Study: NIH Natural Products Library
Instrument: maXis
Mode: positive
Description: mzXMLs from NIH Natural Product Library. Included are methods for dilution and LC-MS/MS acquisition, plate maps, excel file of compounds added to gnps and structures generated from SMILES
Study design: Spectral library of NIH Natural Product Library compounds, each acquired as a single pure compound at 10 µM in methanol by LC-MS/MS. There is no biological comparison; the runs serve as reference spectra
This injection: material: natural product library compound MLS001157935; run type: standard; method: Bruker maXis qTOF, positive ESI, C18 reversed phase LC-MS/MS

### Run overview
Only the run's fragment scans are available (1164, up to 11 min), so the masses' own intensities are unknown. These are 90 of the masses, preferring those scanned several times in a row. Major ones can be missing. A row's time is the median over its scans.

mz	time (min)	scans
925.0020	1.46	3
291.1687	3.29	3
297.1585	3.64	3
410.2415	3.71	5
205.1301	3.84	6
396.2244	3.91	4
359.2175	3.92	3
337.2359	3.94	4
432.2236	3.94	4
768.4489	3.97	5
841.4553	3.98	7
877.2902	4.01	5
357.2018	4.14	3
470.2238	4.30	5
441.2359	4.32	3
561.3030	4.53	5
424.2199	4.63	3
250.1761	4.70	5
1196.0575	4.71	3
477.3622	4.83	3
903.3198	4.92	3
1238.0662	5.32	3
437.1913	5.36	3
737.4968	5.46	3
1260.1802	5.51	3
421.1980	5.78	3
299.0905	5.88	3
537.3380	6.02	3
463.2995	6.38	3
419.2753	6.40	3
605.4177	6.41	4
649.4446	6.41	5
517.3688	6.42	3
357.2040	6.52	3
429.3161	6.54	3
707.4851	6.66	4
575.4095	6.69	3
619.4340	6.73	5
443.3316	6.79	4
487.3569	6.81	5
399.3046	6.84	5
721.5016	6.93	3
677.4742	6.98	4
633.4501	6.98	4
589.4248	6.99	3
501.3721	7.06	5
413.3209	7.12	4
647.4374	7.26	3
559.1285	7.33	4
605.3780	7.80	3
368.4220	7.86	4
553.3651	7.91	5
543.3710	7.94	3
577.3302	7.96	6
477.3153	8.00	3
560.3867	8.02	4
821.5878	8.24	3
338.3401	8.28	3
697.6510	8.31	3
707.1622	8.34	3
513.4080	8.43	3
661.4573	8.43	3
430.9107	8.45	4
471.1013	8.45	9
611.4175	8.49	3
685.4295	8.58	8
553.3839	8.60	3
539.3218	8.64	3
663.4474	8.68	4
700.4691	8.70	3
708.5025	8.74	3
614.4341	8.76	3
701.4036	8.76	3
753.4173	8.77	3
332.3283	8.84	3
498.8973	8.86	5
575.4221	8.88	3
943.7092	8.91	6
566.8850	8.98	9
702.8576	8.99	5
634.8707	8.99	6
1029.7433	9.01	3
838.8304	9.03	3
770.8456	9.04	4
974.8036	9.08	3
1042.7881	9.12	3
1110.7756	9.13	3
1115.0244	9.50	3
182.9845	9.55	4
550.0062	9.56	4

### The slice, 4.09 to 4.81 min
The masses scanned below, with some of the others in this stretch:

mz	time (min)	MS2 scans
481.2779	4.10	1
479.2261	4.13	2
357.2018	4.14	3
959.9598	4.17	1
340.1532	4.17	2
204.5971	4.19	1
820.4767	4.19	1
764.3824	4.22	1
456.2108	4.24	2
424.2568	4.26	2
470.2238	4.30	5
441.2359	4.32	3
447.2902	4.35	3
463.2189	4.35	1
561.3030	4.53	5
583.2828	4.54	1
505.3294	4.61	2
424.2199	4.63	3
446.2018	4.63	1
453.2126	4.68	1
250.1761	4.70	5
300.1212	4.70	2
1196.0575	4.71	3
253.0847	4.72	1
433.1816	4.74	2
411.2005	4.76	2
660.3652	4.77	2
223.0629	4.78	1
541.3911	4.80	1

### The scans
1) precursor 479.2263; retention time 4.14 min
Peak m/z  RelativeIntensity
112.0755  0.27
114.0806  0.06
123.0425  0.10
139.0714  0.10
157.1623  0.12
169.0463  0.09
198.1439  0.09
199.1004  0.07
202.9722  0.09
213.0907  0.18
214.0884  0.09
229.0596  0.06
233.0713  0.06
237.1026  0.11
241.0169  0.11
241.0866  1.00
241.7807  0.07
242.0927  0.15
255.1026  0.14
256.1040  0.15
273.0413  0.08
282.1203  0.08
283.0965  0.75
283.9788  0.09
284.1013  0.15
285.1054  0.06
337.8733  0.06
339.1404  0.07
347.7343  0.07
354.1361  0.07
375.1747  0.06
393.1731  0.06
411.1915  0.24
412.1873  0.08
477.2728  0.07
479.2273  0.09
No confident formula. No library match. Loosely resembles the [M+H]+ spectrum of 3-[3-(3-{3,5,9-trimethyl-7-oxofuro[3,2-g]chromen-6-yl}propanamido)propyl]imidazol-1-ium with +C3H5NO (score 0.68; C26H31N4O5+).

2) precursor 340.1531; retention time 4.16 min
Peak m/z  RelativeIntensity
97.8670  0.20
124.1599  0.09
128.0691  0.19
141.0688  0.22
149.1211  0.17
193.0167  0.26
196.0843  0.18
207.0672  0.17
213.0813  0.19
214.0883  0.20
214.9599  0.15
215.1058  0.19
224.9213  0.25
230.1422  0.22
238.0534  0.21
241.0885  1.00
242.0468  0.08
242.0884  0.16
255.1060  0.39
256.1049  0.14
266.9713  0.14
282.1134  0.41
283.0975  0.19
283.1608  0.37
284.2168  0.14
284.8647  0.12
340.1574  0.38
C20H22NO4+; most likely C20H21NO4 as [M+H]+. No structure assigned. Estimated probability 0.75. Likely class: Coumarins and derivatives.
Assigned peaks: 128.0691 = C6H10NO2+; 141.0688 = C11H9+ loss of C9H13NO4; 207.0672 = C11H11O4+ loss of C9H11N; 214.0883 = C13H12NO2+ loss of C7H10O2; 215.1058 = C14H15O2+ loss of C6H7NO2; 241.0885 = C15H13O3+ loss of C5H9NO; 242.0468 = C13H8NO4+ loss of C7H14; 282.1134 = C17H16NO3+ loss of C3H6O; 283.0975 = C17H15O4+ loss of C3H7N; 340.1574 = precursor

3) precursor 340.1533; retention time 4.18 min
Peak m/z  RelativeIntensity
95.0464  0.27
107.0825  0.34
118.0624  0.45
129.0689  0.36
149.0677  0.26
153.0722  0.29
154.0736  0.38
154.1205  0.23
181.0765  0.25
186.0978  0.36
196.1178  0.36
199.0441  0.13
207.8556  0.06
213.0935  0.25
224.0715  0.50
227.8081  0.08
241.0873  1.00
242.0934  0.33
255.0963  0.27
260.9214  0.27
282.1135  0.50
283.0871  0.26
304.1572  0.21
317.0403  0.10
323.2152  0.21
C20H22NO4+; most likely C20H21NO4 as [M+H]+. No structure assigned. Estimated probability 0.82.
Possible structures for C20H21NO4 [M+H]+ (probability): Cc1oc2cc3oc(=O)c(CCC(=O)NC4CC4)c(C)c3cc2c1C: 0.14; Cc1coc2c(C)c3oc(=O)c(CCC(=O)NC4CC4)c(C)c3cc12: 0.09; C=CCNC(=O)CCc1c(C)c2cc3c(C)c(C)oc3cc2oc1=O: 0.04; not listed: 0.73
Assigned peaks: 129.0689 = C10H9+; 153.0722 = C12H9+ loss of C8H13NO4; 213.0935 = C14H13O2+ loss of C6H9NO2; 224.0715 = C14H10NO2+ loss of C6H12O2; 241.0873 = C15H13O3+ loss of C5H9NO; 282.1135 = C17H16NO3+ loss of C3H6O

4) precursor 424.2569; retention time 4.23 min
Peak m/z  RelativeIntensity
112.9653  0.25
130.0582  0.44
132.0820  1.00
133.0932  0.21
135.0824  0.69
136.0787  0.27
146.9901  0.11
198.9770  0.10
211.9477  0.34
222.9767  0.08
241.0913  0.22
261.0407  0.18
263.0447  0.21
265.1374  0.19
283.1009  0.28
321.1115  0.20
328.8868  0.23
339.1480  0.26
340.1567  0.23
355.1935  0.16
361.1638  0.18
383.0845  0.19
Ion formula probably C25H34N3O3+. Much of the strong signal is not assigned to this ion.

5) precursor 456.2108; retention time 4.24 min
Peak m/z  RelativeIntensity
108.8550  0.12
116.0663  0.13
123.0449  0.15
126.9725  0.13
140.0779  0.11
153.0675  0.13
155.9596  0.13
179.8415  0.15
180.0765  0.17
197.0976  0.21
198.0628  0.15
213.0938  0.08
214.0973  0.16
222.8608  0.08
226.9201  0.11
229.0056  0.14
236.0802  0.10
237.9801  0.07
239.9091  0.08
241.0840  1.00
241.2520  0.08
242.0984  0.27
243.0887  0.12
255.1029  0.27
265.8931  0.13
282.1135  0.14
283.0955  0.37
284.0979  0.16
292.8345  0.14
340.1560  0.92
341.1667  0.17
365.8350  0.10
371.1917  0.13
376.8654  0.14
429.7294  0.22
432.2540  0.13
Ranked ion formulas (unconfirmed): C24H30N3O6+ 0.12. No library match.

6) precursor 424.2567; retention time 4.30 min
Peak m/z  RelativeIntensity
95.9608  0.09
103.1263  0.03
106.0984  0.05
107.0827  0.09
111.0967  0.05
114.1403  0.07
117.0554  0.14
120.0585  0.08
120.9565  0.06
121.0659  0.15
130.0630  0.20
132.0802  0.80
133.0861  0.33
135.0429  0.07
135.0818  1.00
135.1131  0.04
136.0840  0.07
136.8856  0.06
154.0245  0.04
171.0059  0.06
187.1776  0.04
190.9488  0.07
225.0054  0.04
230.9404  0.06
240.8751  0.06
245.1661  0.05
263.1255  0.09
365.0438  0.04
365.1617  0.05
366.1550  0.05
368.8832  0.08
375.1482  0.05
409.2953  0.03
Ion formula probably C25H34N3O3+. Estimated probability 0.63.
Assigned peaks: 106.0984 = C3H12N3O+; 107.0827 = C3H11N2O2+; 117.0554 = C5H9O3+; 121.0659 = C8H9O+; 132.0802 = C9H10N+; 135.0818 = C9H11O+; 135.1131 = C5H15N2O2+; 245.1661 = C15H21N2O+ loss of C10H13NO2

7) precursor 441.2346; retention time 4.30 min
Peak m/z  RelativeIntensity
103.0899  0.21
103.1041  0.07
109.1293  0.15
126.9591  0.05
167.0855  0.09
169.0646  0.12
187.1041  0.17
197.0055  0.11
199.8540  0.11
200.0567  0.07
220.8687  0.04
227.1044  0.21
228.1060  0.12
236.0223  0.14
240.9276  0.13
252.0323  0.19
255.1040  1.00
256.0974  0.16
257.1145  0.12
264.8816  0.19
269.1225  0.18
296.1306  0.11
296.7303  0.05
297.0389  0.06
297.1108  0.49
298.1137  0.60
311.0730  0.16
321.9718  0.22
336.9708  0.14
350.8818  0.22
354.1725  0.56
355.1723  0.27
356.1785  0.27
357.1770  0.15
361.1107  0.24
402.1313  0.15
[M+H]+ of C25H32N2O5, probably Cc1oc2c(C)c3oc(=O)c(CCC(=O)NCCCN4CCOCC4)c(C)c3cc2c1C.

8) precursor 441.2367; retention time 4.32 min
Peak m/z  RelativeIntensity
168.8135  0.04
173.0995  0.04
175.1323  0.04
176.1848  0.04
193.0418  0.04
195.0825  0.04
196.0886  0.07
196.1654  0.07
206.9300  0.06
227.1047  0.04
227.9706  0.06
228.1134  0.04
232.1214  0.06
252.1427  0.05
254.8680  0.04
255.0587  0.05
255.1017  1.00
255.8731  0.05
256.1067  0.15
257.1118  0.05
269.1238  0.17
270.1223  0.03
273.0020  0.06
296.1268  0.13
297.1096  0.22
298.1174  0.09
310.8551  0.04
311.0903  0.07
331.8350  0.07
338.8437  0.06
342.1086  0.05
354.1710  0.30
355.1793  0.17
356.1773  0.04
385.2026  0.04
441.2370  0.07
C25H32N2O5, [M+H]+: Cc1oc2c(C)c3oc(=O)c(CCC(=O)NCCCN4CCOCC4)c(C)c3cc2c1C or an isomer (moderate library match).
Assigned peaks: 255.1017 = C16H15O3+ loss of C9H18N2O2; 296.1268 = C18H18NO3+ loss of C7H15NO2; 297.1096 = C18H17O4+ loss of C7H16N2O; 354.1710 = C21H24NO4+ loss of C4H9NO; 355.1793 = C24H23N2O+; 441.2370 = precursor

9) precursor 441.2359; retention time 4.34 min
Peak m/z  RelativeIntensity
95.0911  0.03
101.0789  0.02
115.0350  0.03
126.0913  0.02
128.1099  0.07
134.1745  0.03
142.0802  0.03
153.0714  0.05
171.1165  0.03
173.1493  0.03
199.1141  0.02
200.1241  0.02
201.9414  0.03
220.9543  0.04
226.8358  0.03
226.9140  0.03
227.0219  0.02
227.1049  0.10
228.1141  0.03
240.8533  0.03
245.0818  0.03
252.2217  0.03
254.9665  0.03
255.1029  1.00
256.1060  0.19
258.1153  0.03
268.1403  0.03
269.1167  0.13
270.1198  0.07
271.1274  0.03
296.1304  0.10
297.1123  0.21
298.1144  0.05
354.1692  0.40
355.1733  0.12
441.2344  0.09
Level 3: C25H32N2O5 | [M+H]+ | Cc1oc2c(C)c3oc(=O)c(CCC(=O)NCCCN4CCOCC4)c(C)c3cc2c1C or isomer.
Assigned peaks: 126.0913 = C7H12NO+; 199.1141 = C14H15O+; 255.1029 = C16H15O3+ loss of C9H18N2O2; 271.1274 = C12H19N2O5+ loss of C13H14; 296.1304 = C18H18NO3+ loss of C7H15NO2; 297.1123 = C18H17O4+ loss of C7H16N2O; 354.1692 = C21H24NO4+ loss of C4H9NO; 441.2344 = precursor

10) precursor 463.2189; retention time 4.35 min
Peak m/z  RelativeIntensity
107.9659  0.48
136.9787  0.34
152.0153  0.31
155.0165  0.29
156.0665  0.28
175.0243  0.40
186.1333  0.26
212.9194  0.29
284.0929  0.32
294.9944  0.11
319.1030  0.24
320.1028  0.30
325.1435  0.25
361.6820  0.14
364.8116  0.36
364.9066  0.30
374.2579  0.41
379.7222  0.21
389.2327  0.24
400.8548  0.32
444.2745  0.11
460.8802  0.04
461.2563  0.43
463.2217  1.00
Appears at about the same time as scan 7, and the two masses fit one molecule, C25H32N2O5, as [M+H]+ there and [M+Na]+ here. The ion is then C25H32N2NaO5+.

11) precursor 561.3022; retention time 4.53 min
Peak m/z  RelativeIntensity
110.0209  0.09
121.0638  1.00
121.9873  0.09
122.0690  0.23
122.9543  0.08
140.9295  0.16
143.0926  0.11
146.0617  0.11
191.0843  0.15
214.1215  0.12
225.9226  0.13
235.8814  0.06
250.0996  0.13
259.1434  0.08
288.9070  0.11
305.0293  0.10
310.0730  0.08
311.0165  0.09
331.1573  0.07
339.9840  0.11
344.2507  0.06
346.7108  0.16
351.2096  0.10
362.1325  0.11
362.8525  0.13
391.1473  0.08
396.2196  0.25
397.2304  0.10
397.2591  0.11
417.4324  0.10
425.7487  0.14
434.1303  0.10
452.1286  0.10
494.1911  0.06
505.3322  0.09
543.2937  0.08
Ranked ion formulas (unconfirmed): C26H45N2O11+ 0.12. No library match.

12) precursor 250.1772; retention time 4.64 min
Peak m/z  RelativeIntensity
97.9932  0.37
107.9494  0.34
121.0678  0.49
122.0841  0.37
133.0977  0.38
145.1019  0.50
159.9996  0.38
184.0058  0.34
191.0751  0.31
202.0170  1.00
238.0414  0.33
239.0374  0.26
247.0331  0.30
Ion formula probably C13H25NNaO2+. Another ion of the same compound would help confirm this. Much of the strong signal is not assigned to this ion.

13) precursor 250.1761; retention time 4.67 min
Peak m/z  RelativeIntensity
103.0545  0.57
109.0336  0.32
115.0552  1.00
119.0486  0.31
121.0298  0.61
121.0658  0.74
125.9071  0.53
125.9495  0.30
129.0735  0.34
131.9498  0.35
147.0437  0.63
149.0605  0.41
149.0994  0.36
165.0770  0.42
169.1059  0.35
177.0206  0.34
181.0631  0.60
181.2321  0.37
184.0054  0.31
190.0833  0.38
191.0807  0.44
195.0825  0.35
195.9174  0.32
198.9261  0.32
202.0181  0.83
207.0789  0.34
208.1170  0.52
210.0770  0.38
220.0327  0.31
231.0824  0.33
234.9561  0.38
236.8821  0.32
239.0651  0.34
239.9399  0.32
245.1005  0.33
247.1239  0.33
Ion formula probably C13H25NNaO2+. Another ion of the same compound would help confirm this. Much of the strong signal is not assigned to this ion.

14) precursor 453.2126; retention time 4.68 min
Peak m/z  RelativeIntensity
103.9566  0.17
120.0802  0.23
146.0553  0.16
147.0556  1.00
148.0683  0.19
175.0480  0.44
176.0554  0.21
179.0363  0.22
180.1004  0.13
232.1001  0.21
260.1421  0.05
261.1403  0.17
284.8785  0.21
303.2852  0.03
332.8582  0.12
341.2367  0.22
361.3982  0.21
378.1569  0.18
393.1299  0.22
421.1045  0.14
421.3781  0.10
C24H29N4O5+; most likely C24H28N4O5 as [M+H]+. No structure assigned. Estimated probability 0.81.
Assigned peaks: 120.0802 = C8H10N+; 146.0553 = C4H8N3O3+; 147.0556 = C8H7N2O+; 176.0554 = C6H10NO5+; 261.1403 = C18H17N2+ loss of C6H12N2O5

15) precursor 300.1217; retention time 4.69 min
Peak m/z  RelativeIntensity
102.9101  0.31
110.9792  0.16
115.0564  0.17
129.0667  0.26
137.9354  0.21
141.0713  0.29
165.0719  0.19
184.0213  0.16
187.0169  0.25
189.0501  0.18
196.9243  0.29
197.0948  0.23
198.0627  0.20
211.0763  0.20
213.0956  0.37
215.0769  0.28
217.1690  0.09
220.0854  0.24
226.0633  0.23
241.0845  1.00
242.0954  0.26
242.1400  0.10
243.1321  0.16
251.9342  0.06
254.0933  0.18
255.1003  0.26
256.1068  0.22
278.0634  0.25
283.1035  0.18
Ion formula probably C17H18NO4+.

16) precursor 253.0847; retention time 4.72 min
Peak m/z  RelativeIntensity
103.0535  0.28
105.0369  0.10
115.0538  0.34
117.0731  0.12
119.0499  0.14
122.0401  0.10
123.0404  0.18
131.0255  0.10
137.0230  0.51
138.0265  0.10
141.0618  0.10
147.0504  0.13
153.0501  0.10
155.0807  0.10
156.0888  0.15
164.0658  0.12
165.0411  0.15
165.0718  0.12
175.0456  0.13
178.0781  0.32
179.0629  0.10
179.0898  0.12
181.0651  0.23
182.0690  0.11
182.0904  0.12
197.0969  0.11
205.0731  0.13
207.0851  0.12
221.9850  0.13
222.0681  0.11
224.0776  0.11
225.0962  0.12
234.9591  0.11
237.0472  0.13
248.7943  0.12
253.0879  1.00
C16H13O3+; most likely C16H12O3 as [M+H]+. No structure assigned.

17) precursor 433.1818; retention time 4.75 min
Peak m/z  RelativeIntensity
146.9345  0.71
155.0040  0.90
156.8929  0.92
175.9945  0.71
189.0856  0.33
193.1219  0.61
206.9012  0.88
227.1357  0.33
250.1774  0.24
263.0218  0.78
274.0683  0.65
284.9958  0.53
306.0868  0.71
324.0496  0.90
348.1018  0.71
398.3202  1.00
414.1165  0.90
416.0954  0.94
Composition C22H26N4NaO4+; not identified further. Another ion of the same compound would help confirm this. Much of the strong signal is not assigned to this ion.

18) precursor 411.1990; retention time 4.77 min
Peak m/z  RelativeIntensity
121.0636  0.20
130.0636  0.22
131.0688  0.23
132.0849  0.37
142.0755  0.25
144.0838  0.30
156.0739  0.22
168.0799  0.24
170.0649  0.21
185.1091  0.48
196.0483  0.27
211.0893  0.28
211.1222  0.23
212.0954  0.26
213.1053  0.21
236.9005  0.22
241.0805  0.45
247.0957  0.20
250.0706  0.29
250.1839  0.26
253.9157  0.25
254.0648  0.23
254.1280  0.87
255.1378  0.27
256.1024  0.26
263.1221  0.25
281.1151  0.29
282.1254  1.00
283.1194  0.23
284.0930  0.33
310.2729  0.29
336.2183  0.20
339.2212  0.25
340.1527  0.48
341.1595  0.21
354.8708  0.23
Likely CC(C(=O)NCC1CCCO1)N1C(=O)N2CCc3c([nH]c4ccccc34)C2(C)C1=O or a close isomer (C22H26N4O4, [M+H]+). Estimated probability 0.80. Likely class: Carboxylic acids and derivatives.
Assigned peaks: 168.0799 = C12H10N+; 185.1091 = C12H13N2+; 211.0893 = C13H11N2O+; 211.1222 = C14H15N2+; 213.1053 = C13H13N2O+ loss of C9H14N2O3; 254.1280 = C15H16N3O+ loss of C7H11NO3; 255.1378 = C17H19O2+ loss of C5H8N4O2; 281.1151 = C18H17O3+ loss of C4H10N4O; 283.1194 = C15H15N4O2+ loss of C7H12O2; 284.0930 = C16H14NO4+ loss of C6H13N3; 339.2212 = C20H27N4O+ loss of C2O3; 340.1527 = C20H22NO4+ loss of C2H5N3; 341.1595 = C18H21N4O3+ loss of C4H6O

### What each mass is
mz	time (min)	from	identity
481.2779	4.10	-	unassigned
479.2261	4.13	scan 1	unassigned
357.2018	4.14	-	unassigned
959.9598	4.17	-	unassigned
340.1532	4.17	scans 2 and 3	probably C20H21NO4 [M+H]+
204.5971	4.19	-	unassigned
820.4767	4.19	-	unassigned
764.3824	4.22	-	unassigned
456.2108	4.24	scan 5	unassigned
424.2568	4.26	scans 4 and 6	tentatively C25H34N3O3+ (the spectrum may be mixed)
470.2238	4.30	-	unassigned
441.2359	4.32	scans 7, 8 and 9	likely Cc1oc2c(C)c3oc(=O)c(CCC(=O)NCCCN4CCOCC4)c(C)c3cc2c1C, C25H32N2O5 [M+H]+
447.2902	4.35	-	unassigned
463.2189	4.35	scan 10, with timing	probably [M+Na]+ of the molecule that gives 441.2359 (C25H32N2O5)
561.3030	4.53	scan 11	unassigned
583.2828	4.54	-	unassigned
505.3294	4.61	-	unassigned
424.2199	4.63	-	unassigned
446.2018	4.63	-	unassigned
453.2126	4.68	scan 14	probably C24H28N4O5 [M+H]+
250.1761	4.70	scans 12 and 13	tentatively C13H25NNaO2+ (the spectrum may be mixed)
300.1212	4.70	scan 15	tentatively C17H18NO4+
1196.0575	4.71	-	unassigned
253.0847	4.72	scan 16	probably C16H12O3 [M+H]+
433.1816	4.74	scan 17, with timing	probably [M+Na]+ of the molecule that gives 411.2005 (C22H26N4O4)
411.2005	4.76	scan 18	likely CC(C(=O)NCC1CCCO1)N1C(=O)N2CCc3c([nH]c4ccccc34)C2(C)C1=O or an isomer, C22H26N4O4 [M+H]+
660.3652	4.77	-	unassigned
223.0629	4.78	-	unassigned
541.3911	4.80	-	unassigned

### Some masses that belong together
- At 4.32 min, 2 masses probably come from one molecule, likely Cc1oc2c(C)c3oc(=O)c(CCC(=O)NCCCN4CCOCC4)c(C)c3cc2c1C (C25H32N2O5): 441.2359 [M+H]+ and 463.2189 [M+Na]+.
- At 4.76 min, 2 masses probably come from one molecule, likely CC(C(=O)NCC1CCCO1)N1C(=O)N2CCc3c([nH]c4ccccc34)C2(C)C1=O or an isomer (C22H26N4O4): 411.2005 [M+H]+ and 433.1816 [M+Na]+.